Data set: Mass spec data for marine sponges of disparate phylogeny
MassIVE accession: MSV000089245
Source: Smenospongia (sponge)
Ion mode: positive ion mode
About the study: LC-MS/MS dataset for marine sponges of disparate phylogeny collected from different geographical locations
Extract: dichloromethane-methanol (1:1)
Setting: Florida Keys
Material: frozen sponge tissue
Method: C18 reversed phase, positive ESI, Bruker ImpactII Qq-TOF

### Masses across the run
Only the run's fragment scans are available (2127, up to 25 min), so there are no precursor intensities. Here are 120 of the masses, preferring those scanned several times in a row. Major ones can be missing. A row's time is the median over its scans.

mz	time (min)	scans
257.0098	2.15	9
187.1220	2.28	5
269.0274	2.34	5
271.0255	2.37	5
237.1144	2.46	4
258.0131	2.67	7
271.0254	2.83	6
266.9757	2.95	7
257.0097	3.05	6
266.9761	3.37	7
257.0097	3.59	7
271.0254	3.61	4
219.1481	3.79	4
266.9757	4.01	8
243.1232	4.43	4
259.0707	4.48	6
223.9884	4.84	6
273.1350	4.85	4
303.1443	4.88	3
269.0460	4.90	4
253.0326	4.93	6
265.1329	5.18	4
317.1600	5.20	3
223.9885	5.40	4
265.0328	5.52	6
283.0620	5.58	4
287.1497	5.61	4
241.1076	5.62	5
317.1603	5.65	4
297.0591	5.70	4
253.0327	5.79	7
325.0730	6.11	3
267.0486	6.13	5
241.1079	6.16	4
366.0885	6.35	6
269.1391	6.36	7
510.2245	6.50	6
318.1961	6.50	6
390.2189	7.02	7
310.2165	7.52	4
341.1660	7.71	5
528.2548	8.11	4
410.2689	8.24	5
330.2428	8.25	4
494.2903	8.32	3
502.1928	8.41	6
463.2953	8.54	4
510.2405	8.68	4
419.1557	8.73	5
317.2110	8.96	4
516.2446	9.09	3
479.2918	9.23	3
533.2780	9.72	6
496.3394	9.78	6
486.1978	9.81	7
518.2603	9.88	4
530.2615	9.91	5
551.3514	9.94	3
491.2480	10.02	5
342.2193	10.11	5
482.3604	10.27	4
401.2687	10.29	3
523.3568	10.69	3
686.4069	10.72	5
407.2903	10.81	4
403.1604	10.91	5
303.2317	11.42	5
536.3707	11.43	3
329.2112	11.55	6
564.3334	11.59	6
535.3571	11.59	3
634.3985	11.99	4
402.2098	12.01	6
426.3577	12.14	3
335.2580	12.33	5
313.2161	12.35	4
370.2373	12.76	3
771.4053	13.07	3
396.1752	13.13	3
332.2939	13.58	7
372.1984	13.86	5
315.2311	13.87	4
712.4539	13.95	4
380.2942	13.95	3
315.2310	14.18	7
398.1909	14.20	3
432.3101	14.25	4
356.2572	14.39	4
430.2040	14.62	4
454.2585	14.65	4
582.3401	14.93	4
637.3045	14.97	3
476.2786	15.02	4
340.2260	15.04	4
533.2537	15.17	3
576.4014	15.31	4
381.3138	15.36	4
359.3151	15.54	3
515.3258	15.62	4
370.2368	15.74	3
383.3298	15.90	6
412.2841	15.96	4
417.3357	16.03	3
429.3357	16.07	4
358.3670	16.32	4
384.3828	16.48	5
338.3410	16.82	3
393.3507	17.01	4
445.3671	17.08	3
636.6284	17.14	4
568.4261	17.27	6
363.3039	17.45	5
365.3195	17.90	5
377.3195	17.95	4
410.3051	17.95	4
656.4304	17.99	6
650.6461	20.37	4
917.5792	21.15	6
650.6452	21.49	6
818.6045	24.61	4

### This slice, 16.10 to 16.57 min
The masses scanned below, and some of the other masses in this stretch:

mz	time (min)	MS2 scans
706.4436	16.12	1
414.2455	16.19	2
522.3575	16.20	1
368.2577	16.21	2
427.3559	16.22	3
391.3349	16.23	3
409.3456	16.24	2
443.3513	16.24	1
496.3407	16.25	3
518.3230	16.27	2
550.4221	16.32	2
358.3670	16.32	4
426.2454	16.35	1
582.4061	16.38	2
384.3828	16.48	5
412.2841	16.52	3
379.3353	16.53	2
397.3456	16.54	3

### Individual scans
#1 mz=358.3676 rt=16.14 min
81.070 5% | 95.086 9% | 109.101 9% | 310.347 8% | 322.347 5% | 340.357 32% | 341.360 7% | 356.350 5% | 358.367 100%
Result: Ion C22H48NO2+, likely [M+H]+ of C22H47NO2; structure open.
Assigned peaks:
81.070 C6H9+
95.086 C7H11+
109.101 C8H13+
310.347 C21H44N+ loss of CH4O2
322.347 C22H44N+ loss of 2 H2O
340.357 C22H46NO+ loss of H2O
358.367 C22H48NO2+ precursor

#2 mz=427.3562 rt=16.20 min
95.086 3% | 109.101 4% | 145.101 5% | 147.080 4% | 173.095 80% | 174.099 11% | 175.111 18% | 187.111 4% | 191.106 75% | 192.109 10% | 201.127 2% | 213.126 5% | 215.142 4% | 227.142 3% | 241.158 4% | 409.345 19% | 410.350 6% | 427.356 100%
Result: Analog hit: Ergosterol peroxide | CC(C)C(C)C=CC(C)C1CCC2C1(C)CCC1C23C=CC2(CC(O)CCC12C)OO3 | [M+H-H2O]+ | delta +16.0313 | +CH4. Ion formula C29H47O2+. The link is tentative.
Assigned peaks:
109.101 C8H13+
145.101 C11H13+
147.080 C10H11O+
173.095 C12H13O+
175.111 C12H15O+
187.111 C13H15O+
191.106 C12H15O2+
201.127 C14H17O+
213.126 C15H17O+
215.142 C15H19O+
227.142 C16H19O+
241.158 C17H21O+ loss of C12H26O
409.345 C29H45O+ loss of H2O
427.356 C29H47O2+ precursor

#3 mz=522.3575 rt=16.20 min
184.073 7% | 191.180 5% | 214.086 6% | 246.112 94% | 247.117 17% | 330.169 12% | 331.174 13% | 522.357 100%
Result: Formula candidates: C26H53NO7P+ 0.23.

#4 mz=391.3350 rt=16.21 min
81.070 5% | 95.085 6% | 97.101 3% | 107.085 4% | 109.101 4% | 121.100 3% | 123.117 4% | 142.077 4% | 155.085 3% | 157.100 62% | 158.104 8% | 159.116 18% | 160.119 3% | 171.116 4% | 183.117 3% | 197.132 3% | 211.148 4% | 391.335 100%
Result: Ion formula probably C29H43+. Another ion of the same compound would help confirm this.
Assigned peaks:
81.070 C6H9+
95.085 C7H11+
97.101 C7H13+
107.085 C8H11+
109.101 C8H13+
121.100 C9H13+
123.117 C9H15+
155.085 C12H11+
157.100 C12H13+
159.116 C12H15+
171.116 C13H15+
183.117 C14H15+
197.132 C15H17+ loss of C14H26
211.148 C16H19+ loss of C13H24
391.335 C29H43+ precursor

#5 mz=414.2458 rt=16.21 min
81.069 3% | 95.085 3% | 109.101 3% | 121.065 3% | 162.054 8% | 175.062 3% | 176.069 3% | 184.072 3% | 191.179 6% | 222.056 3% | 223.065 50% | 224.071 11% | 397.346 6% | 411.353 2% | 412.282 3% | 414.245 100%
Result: Low-mass fragments fit 109.101 C8H13+, 95.085 C7H11+. Formula candidates: C25H36NO2S+ 0.16.

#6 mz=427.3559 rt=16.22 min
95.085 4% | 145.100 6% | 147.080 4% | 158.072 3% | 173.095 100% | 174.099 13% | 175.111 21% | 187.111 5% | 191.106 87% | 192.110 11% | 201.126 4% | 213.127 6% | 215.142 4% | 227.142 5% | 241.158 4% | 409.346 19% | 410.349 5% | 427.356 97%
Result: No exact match. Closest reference: Ergosterol peroxide, CC(C)C(C)C=CC(C)C1CCC2C1(C)CCC1C23C=CC2(CC(O)CCC12C)OO3 ([M+H-H2O]+ 411.3258), shifted by +16.0313 (+CH4). Ion formula C29H47O2+. The scaffold is a hypothesis.
Assigned peaks:
145.100 C11H13+
147.080 C10H11O+
173.095 C12H13O+
175.111 C12H15O+
187.111 C13H15O+
191.106 C12H15O2+
201.126 C14H17O+
213.127 C15H17O+
215.142 C15H19O+
227.142 C16H19O+
241.158 C17H21O+ loss of C12H26O
409.346 C29H45O+ loss of H2O
427.356 C29H47O2+ precursor

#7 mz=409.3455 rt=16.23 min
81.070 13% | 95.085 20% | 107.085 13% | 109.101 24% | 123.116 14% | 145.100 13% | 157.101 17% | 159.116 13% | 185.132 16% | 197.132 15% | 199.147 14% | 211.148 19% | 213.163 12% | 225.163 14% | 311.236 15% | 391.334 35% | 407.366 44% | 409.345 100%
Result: The ion is C29H45O+. Likely class: Steroids and steroid derivatives.
Assigned peaks:
81.070 C6H9+
95.085 C7H11+
107.085 C8H11+
109.101 C8H13+
123.116 C9H15+
145.100 C11H13+
157.101 C12H13+
159.116 C12H15+
185.132 C14H17+
197.132 C15H17+
199.147 C15H19+
211.148 C16H19+ loss of C13H26O
213.163 C16H21+ loss of C13H24O
225.163 C17H21+ loss of C12H24O
311.236 C22H31O+ loss of C7H14
391.334 C29H43+ loss of H2O
409.345 C29H45O+ precursor

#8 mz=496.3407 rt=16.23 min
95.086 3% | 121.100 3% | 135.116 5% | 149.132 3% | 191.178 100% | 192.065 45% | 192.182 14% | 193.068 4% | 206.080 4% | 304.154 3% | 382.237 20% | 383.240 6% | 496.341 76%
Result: Ion formula probably C31H46NO4+.
Assigned peaks:
135.116 C10H15+
192.065 C10H10NO3+
382.237 C24H32NO3+ loss of C7H14O
496.341 C31H46NO4+ precursor

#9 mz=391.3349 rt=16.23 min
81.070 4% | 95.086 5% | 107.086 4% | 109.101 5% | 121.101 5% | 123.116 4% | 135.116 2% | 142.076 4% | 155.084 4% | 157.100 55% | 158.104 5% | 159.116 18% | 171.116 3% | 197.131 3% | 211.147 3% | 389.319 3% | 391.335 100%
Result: Ion formula probably C29H43+. Another ion of the same compound would help confirm this.
Assigned peaks:
81.070 C6H9+
95.086 C7H11+
107.086 C8H11+
109.101 C8H13+
121.101 C9H13+
123.116 C9H15+
135.116 C10H15+
155.084 C12H11+
157.100 C12H13+
159.116 C12H15+
171.116 C13H15+
211.147 C16H19+ loss of C13H24
391.335 C29H43+ precursor

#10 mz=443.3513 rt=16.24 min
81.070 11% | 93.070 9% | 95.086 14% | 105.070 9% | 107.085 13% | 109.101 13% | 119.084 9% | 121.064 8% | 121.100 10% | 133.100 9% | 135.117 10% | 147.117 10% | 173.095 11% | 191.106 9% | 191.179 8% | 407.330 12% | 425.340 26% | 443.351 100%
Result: Level 3: related to the [M+H]+ ion of Ergosterol peroxide, CC(C)C(C)C=CC(C)C1CCC2C1(C)CCC1C23C=CC2(CC(O)CCC12C)OO3, with +CH2 (+14.0157 Da). Ion C29H47O3+, neutral C29H46O3. Treat the relationship as a lead only.
Assigned peaks:
81.070 C6H9+
93.070 C7H9+
95.086 C7H11+
105.070 C8H9+
107.085 C8H11+
109.101 C8H13+
119.084 C9H11+
121.064 C8H9O+
121.100 C9H13+
133.100 C10H13+
135.117 C10H15+
147.117 C11H15+
173.095 C12H13O+
191.106 C12H15O2+
407.330 C29H43O+ loss of 2 H2O
425.340 C29H45O2+ loss of H2O
443.351 C29H47O3+ precursor

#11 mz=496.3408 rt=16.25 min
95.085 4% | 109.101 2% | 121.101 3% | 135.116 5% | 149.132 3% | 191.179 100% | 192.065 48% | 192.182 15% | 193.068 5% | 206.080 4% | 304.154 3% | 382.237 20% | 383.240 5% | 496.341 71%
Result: Ion formula probably C31H46NO4+.
Assigned peaks:
135.116 C10H15+
192.065 C10H10NO3+
382.237 C24H32NO3+ loss of C7H14O
496.341 C31H46NO4+ precursor

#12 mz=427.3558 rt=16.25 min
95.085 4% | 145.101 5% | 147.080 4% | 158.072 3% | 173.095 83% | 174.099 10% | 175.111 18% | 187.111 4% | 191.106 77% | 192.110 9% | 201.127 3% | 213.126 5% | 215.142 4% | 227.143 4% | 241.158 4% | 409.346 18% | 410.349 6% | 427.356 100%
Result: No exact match. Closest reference: Ergosterol peroxide, CC(C)C(C)C=CC(C)C1CCC2C1(C)CCC1C23C=CC2(CC(O)CCC12C)OO3 ([M+H-H2O]+ 411.3258), shifted by +16.0313 (+CH4). Ion formula C29H47O2+. The formula is firmer than the structure.
Assigned peaks:
145.101 C11H13+
147.080 C10H11O+
173.095 C12H13O+
175.111 C12H15O+
187.111 C13H15O+
191.106 C12H15O2+
201.127 C14H17O+
213.126 C15H17O+
215.142 C15H19O+
227.143 C16H19O+
241.158 C17H21O+ loss of C12H26O
409.346 C29H45O+ loss of H2O
427.356 C29H47O2+ precursor

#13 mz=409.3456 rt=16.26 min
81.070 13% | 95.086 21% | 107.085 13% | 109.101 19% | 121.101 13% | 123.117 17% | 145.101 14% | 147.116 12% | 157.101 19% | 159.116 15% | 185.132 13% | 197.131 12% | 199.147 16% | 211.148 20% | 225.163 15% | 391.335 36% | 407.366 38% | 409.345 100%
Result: Ion formula probably C29H45O+. Likely class: Steroids and steroid derivatives.
Assigned peaks:
81.070 C6H9+
95.086 C7H11+
107.085 C8H11+
109.101 C8H13+
121.101 C9H13+
123.117 C9H15+
145.101 C11H13+
147.116 C11H15+
157.101 C12H13+
159.116 C12H15+
185.132 C14H17+
197.131 C15H17+
199.147 C15H19+
211.148 C16H19+ loss of C13H26O
225.163 C17H21+ loss of C12H24O
391.335 C29H43+ loss of H2O
409.345 C29H45O+ precursor

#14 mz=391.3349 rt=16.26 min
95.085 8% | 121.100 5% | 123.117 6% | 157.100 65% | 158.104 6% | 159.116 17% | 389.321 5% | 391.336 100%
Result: Ion formula probably C29H43+. Another ion of the same compound would help confirm this.
Assigned peaks:
95.085 C7H11+
123.117 C9H15+
157.100 C12H13+
159.116 C12H15+
391.336 C29H43+ precursor

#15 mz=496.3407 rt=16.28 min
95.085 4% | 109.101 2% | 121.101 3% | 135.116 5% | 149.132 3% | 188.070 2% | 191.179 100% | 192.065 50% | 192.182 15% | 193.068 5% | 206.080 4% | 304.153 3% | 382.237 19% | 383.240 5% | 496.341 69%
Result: Ion formula probably C31H46NO4+.
Assigned peaks:
95.085 C7H11+
135.116 C10H15+
192.065 C10H10NO3+
206.080 C11H12NO3+
382.237 C24H32NO3+ loss of C7H14O
496.341 C31H46NO4+ precursor

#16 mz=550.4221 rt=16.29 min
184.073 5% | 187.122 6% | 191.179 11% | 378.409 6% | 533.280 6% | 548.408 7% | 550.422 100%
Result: Ion formula probably C29H61NO6P+.
Assigned peaks:
184.073 C5H15NO4P+
378.409 C26H52N+ loss of C3H9O6P
550.422 C29H61NO6P+ precursor

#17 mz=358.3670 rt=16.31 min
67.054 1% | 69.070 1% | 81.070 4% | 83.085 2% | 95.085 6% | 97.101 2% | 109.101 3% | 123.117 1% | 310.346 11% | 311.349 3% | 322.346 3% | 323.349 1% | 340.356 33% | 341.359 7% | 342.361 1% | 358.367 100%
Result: Ion C22H48NO2+, likely [M+H]+ of C22H47NO2; structure open.
Assigned peaks:
81.070 C6H9+
83.085 C6H11+
95.085 C7H11+
97.101 C7H13+
109.101 C8H13+
310.346 C21H44N+ loss of CH4O2
322.346 C22H44N+ loss of 2 H2O
340.356 C22H46NO+ loss of H2O
358.367 C22H48NO2+ precursor

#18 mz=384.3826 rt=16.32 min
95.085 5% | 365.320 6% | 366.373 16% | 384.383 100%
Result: Ion C24H50NO2+, likely [M+H]+ of C24H49NO2; structure open.
Structure candidates for C24H49NO2 [M+H]+, most likely first:
CCCCCCCCCCCCCCCCCCNCCCCCC(=O)O: 23%
8-(hexadecylamino)octanoic acid, CCCCCCCCCCCCCCCCNCCCCCCCC(=O)O: 4%
NAE 22:0, CCCCCCCCCCCCCCCCCCCCCC(=O)NCCO: 3%
something else: 70%
Assigned peaks:
95.085 C7H11+
366.373 C24H48NO+ loss of H2O
384.383 C24H50NO2+ precursor

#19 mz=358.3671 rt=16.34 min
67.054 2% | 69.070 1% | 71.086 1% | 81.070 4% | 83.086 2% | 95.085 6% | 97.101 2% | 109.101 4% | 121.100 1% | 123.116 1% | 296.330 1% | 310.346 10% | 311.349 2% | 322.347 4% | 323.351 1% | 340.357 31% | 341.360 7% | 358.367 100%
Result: Ion C22H48NO2+, likely [M+H]+ of C22H47NO2; structure open.
Assigned peaks:
67.054 C5H7+
69.070 C5H9+
81.070 C6H9+
83.086 C6H11+
95.085 C7H11+
97.101 C7H13+
109.101 C8H13+
310.346 C21H44N+ loss of CH4O2
322.347 C22H44N+ loss of 2 H2O
340.357 C22H46NO+ loss of H2O
358.367 C22H48NO2+ precursor

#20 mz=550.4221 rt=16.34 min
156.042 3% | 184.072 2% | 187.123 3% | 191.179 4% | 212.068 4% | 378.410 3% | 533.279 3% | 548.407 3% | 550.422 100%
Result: Ion formula probably C29H61NO6P+.
Assigned peaks:
156.042 C3H11NO4P+
184.072 C5H15NO4P+
212.068 C6H15NO5P+
378.410 C26H52N+ loss of C3H9O6P
550.422 C29H61NO6P+ precursor

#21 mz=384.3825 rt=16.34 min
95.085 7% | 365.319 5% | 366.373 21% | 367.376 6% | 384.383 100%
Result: Ion C24H50NO2+, likely [M+H]+ of C24H49NO2; structure open.
Structure candidates for C24H49NO2 [M+H]+, most likely first:
CCCCCCCCCCCCCCCCCCNCCCCCC(=O)O: 23%
8-(hexadecylamino)octanoic acid, CCCCCCCCCCCCCCCCNCCCCCCCC(=O)O: 4%
NAE 22:0, CCCCCCCCCCCCCCCCCCCCCC(=O)NCCO: 3%
something else: 70%
Assigned peaks:
95.085 C7H11+
366.373 C24H48NO+ loss of H2O
384.383 C24H50NO2+ precursor

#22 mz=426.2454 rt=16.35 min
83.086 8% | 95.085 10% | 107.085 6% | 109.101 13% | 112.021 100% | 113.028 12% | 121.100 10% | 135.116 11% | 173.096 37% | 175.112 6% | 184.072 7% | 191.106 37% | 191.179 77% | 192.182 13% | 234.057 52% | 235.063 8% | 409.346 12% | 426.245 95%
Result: Low-mass fragments fit 135.116 C10H15+, 109.101 C8H13+, 107.085 C8H11+, 95.085 C7H11+, 83.086 C6H11+.

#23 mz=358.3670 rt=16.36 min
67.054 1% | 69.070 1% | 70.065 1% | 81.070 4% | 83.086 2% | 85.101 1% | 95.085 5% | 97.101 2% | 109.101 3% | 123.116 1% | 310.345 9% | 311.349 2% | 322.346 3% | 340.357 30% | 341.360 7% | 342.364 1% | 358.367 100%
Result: Ion C22H48NO2+, likely [M+H]+ of C22H47NO2; structure open.
Assigned peaks:
67.054 C5H7+
81.070 C6H9+
83.086 C6H11+
95.085 C7H11+
97.101 C7H13+
109.101 C8H13+
310.345 C21H44N+ loss of CH4O2
322.346 C22H44N+ loss of 2 H2O
340.357 C22H46NO+ loss of H2O
358.367 C22H48NO2+ precursor

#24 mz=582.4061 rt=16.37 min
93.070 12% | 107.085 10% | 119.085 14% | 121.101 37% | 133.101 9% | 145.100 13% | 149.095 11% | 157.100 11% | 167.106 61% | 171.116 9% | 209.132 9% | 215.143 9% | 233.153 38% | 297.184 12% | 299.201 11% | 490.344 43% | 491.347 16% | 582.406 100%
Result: Low-mass fragments fit 133.101 C10H13+, 121.101 C9H13+, 119.085 C9H11+, 107.085 C8H11+, 93.070 C7H9+.

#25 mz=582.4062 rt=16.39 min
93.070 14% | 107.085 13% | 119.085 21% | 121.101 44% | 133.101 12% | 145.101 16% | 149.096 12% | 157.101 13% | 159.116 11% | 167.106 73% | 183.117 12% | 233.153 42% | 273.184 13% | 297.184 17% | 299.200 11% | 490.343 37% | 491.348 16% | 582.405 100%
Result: Low-mass fragments fit 121.101 C9H13+, 119.085 C9H11+, 93.070 C7H9+.

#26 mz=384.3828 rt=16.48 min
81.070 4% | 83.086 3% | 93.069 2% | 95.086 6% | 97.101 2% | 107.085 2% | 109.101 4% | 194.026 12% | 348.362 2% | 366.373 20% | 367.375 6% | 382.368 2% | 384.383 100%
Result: Ion C24H50NO2+, likely [M+H]+ of C24H49NO2; structure open.
Assigned peaks:
81.070 C6H9+
83.086 C6H11+
93.069 C7H9+
95.086 C7H11+
97.101 C7H13+
107.085 C8H11+
109.101 C8H13+
348.362 C24H46N+ loss of 2 H2O
366.373 C24H48NO+ loss of H2O
384.383 C24H50NO2+ precursor

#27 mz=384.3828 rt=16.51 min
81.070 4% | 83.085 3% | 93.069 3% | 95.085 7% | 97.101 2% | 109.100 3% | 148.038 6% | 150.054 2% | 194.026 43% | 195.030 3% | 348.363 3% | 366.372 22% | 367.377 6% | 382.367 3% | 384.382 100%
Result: Ion C24H50NO2+, likely [M+H]+ of C24H49NO2; structure open.

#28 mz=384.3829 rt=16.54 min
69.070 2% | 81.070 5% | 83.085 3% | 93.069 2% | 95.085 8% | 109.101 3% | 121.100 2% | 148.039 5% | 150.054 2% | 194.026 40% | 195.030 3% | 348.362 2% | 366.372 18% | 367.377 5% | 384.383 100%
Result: Ion C24H50NO2+, likely [M+H]+ of C24H49NO2; structure open.

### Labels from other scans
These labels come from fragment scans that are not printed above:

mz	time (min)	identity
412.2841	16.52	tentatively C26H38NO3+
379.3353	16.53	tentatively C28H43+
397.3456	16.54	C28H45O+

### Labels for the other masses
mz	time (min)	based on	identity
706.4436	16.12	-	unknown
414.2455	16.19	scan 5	unknown
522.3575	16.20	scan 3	unknown
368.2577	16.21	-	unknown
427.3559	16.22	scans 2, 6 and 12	C29H47O2+
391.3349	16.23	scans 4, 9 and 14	tentatively C29H43+
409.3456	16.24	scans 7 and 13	C29H45O+
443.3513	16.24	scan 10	probably C29H46O3 [M+H]+
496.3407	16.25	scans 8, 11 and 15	tentatively C31H46NO4+
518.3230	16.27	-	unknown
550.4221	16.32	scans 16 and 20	tentatively C29H61NO6P+
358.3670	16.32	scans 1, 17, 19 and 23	probably C22H47NO2 [M+H]+
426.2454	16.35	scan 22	unknown
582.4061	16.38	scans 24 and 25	unknown
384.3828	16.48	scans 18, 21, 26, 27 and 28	probably C24H49NO2 [M+H]+